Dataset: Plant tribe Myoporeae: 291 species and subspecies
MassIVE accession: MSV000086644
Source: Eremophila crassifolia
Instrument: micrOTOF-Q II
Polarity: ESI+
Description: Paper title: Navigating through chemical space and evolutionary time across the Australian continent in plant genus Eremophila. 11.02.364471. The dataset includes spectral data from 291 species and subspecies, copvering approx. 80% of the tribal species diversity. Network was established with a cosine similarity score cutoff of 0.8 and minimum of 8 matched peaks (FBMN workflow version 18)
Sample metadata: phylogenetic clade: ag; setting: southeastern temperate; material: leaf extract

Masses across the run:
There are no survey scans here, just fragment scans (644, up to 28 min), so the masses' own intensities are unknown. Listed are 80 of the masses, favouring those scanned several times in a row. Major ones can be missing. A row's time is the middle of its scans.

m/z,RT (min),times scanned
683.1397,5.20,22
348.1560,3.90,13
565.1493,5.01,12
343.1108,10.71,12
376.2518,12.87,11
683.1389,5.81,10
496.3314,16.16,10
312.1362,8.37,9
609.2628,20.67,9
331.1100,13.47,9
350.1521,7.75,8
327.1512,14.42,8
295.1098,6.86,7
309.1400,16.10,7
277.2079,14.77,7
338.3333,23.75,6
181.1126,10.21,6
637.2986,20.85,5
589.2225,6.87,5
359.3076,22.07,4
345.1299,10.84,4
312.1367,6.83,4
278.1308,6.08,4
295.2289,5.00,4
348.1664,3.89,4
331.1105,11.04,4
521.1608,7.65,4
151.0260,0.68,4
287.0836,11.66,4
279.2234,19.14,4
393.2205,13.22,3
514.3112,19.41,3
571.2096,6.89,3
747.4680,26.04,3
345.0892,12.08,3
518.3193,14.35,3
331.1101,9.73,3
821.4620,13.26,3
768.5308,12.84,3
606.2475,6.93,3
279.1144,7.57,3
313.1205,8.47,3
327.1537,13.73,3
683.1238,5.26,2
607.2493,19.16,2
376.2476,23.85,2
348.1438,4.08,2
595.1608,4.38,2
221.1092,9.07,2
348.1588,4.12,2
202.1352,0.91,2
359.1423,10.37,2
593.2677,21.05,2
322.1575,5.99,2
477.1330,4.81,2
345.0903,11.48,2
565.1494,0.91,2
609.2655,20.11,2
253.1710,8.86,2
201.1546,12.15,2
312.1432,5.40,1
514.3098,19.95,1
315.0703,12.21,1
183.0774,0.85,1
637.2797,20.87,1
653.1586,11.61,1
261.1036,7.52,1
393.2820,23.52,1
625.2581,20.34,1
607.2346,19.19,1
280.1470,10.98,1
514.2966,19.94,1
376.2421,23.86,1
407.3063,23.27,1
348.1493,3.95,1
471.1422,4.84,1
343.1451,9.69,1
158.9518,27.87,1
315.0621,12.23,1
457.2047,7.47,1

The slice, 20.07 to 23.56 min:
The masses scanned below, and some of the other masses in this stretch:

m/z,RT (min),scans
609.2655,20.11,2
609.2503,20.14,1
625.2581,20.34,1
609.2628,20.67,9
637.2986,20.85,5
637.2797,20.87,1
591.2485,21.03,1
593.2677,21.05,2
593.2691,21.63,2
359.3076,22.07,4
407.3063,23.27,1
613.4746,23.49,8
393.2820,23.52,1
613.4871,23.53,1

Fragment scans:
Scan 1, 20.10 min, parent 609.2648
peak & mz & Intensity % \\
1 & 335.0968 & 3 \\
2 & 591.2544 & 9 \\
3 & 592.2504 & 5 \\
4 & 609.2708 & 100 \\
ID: Best ion formula, uncertain: C32H42NaO10+. A better scan would help confirm this.
Assigned peaks: 609.2708: C32H42NaO10+ (precursor) | 591.2544: C32H40NaO9+ loss of H2O

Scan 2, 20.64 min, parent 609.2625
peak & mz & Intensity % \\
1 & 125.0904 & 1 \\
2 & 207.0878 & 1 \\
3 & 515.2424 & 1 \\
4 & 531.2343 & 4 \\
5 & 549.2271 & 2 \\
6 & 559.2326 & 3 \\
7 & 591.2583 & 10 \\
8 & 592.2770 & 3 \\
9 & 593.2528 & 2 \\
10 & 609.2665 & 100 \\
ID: Best ion formula, uncertain: C32H42NaO10+. A better scan would help confirm this.
Assigned peaks: 609.2665: C32H42NaO10+ (precursor) | 591.2583: C32H40NaO9+ loss of H2O | 207.0878: C8H15O6+

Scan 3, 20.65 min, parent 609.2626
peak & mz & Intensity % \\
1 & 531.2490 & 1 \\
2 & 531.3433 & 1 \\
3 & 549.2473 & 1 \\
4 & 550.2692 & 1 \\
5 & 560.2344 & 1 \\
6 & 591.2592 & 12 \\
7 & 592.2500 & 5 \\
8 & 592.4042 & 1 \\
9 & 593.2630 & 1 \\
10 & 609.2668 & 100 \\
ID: Best ion formula, uncertain: C32H42NaO10+. A better scan would help confirm this.
Assigned peaks: 609.2668: C32H42NaO10+ (precursor) | 591.2592: C32H40NaO9+ loss of H2O

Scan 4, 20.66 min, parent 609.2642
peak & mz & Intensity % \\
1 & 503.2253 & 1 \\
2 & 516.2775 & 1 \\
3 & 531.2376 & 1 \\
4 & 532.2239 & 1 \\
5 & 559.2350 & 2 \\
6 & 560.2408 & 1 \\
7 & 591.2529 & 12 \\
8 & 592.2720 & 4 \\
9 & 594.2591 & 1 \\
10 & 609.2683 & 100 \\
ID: Best ion formula, uncertain: C32H42NaO10+. A better scan would help confirm this.
Assigned peaks: 609.2683: C32H42NaO10+ (precursor) | 591.2529: C32H40NaO9+ loss of H2O

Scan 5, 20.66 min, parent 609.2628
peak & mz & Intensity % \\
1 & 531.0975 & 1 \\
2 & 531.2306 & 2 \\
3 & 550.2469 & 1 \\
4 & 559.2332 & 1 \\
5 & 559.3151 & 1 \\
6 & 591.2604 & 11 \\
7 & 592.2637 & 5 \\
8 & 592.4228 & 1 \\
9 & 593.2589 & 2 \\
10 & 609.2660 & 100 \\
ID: Best ion formula, uncertain: C32H42NaO10+. A better scan would help confirm this.
Assigned peaks: 609.2660: C32H42NaO10+ (precursor) | 591.2604: C32H40NaO9+ loss of H2O | 531.2306: C30H36NaO7+ loss of C2H6O3

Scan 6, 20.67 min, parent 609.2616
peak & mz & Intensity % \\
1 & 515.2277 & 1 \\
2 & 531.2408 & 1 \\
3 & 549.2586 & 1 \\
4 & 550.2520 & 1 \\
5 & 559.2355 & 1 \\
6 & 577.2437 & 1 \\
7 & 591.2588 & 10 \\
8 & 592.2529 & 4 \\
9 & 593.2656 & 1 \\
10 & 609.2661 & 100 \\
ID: Best ion formula, uncertain: C32H42NaO10+. A better scan would help confirm this.
Assigned peaks: 609.2661: C32H42NaO10+ (precursor) | 591.2588: C32H40NaO9+ loss of H2O | 577.2437: C31H38NaO9+ loss of CH4O

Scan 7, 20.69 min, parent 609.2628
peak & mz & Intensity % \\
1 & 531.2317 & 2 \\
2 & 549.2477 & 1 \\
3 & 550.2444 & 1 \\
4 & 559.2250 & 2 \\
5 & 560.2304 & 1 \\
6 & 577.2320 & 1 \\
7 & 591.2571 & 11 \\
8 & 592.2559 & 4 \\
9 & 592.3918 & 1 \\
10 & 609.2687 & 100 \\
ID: Best ion formula, uncertain: C32H42NaO10+. A better scan would help confirm this.
Assigned peaks: 609.2687: C32H42NaO10+ (precursor) | 591.2571: C32H40NaO9+ loss of H2O

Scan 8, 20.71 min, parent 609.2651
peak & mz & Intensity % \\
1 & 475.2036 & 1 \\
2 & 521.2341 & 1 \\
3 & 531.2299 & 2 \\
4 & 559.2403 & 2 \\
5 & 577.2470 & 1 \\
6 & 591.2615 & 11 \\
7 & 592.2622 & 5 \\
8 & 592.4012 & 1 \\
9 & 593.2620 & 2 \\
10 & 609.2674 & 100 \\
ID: Best ion formula, uncertain: C32H42NaO10+. A better scan would help confirm this.
Assigned peaks: 609.2674: C32H42NaO10+ (precursor) | 591.2615: C32H40NaO9+ loss of H2O | 577.2470: C31H38NaO9+ loss of CH4O | 531.2299: C30H36NaO7+ loss of C2H6O3 | 475.2036: C27H32NaO6+

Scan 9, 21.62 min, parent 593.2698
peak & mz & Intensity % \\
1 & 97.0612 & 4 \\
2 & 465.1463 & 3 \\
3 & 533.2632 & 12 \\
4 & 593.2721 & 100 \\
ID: Best ion formula, uncertain: C32H42NaO9+. A better scan would help confirm this.

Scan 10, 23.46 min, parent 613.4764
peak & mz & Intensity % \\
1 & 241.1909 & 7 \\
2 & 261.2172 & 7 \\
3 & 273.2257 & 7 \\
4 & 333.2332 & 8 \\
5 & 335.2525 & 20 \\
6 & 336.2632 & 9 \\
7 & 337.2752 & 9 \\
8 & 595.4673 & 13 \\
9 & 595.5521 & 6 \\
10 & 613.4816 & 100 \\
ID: Best ion formula, uncertain: C39H65O5+. A better scan would help confirm this.

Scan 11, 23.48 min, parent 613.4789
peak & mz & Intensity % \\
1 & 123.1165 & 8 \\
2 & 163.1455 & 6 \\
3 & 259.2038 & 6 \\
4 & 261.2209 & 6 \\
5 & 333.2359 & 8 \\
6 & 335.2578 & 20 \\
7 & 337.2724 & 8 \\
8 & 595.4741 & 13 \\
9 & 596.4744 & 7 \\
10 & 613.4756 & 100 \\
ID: Ion C39H65O5+, likely [M+H]+ of C39H64O5; structure open.
Assigned peaks: 613.4756: C39H65O5+ (precursor) | 595.4741: C39H63O4+ loss of H2O | 337.2724: C21H37O3+ | 335.2578: C21H35O3+ | 261.2209: C18H29O+ | 259.2038: C18H27O+ | 123.1165: C9H15+

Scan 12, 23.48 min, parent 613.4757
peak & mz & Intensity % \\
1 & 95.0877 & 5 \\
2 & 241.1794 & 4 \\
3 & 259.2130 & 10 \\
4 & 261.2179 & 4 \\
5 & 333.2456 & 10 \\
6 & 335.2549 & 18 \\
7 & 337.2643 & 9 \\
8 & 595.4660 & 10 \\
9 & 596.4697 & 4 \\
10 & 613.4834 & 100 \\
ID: Best ion formula, uncertain: C39H65O5+.

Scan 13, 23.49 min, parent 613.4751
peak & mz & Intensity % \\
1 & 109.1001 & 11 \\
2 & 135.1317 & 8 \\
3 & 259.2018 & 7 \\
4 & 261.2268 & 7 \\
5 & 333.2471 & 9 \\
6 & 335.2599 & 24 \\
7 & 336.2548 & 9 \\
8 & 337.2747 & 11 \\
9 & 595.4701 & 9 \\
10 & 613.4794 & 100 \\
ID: Best ion formula, uncertain: C39H65O5+.

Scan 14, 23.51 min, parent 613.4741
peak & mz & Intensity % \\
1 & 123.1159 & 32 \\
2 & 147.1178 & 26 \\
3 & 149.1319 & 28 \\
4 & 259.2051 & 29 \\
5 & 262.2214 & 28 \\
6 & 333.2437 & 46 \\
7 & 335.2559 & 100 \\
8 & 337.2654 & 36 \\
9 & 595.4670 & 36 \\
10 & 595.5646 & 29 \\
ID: Best ion formula, uncertain: C39H65O5+.
Assigned peaks: 595.4670: C39H63O4+ loss of H2O | 335.2559: C21H35O3+ | 333.2437: C21H33O3+ | 259.2051: C18H27O+ | 149.1319: C11H17+ | 147.1178: C11H15+ | 123.1159: C9H15+

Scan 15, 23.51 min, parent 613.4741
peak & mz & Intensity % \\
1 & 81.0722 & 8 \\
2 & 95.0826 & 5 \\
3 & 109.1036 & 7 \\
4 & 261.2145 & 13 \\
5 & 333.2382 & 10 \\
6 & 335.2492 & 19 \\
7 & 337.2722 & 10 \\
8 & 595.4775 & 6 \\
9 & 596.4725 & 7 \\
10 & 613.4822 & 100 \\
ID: Best ion formula, uncertain: C39H65O5+. A better scan would help confirm this.

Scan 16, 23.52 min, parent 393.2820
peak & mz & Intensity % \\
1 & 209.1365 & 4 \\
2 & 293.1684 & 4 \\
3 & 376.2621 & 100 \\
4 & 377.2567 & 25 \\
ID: [M+NH4]+ of C21H33N3O3; best candidate, uncertain: CC(C)(C)C(=O)Nc1cc(NC(=O)C(C)(C)C)cc(NC(=O)C(C)(C)C)c1. Class: Benzene and substituted derivatives. A better scan would help confirm this.
Ranked candidates for C21H33N3O3 [M+NH4]+: 0.53 CC(C)(C)C(=O)Nc1cc(NC(=O)C(C)(C)C)cc(NC(=O)C(C)(C)C)c1 | 0.04 N-[3,5-bis(2-methylbutanoylamino)phenyl]-2-methylbutanamide, CCC(C)C(=O)Nc1cc(NC(=O)C(C)CC)cc(NC(=O)C(C)CC)c1 | 0.43 none of these
Assigned peaks: 377.2567: C20H33N4O3+ loss of CH4 | 376.2621: C21H34N3O3+ loss of NH3

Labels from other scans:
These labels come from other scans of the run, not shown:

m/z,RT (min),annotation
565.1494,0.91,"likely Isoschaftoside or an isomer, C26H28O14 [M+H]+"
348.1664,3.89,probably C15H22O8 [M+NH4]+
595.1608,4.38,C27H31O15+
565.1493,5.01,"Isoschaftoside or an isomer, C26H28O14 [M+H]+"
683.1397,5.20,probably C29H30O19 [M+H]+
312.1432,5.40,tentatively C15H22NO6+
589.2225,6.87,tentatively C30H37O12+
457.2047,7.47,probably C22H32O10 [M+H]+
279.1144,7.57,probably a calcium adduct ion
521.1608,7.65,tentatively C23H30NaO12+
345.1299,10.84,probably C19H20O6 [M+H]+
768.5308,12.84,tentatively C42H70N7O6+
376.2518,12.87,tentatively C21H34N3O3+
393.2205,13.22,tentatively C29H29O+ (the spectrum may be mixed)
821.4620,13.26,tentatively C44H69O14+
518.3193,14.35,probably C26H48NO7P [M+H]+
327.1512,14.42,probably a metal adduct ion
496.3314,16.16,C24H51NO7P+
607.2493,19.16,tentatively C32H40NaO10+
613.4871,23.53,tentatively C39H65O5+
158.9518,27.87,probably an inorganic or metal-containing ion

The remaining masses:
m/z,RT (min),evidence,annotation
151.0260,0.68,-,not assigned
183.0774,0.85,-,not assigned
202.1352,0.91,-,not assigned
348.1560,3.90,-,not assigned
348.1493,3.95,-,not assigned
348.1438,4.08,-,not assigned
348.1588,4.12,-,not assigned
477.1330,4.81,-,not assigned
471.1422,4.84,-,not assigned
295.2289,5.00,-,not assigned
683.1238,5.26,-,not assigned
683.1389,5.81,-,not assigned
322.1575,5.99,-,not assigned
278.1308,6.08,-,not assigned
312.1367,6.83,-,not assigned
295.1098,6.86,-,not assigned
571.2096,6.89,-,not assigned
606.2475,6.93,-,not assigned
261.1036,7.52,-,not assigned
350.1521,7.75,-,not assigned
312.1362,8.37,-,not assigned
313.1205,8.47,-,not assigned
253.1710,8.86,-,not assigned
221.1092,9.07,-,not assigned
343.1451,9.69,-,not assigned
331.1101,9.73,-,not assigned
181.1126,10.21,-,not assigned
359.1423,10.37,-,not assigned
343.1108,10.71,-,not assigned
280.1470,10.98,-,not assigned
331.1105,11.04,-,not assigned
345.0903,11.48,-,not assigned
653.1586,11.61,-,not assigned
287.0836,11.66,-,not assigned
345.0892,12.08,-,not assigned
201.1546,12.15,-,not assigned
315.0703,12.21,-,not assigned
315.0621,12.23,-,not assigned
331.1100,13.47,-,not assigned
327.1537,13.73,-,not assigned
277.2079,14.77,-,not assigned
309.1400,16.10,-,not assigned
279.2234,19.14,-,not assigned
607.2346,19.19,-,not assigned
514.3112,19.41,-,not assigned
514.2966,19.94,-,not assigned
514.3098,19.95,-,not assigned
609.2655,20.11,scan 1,tentatively C32H42NaO10+
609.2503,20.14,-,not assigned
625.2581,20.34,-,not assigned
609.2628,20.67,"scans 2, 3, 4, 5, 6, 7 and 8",tentatively C32H42NaO10+
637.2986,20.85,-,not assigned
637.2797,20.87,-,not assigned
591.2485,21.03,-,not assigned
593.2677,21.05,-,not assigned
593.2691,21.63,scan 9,tentatively C32H42NaO9+
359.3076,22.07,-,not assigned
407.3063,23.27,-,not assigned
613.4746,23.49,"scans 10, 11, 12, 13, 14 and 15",probably C39H64O5 [M+H]+
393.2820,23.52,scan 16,"tentatively CC(C)(C)C(=O)Nc1cc(NC(=O)C(C)(C)C)cc(NC(=O)C(C)(C)C)c1, C21H33N3O3 [M+NH4]+, usually a lab contaminant"
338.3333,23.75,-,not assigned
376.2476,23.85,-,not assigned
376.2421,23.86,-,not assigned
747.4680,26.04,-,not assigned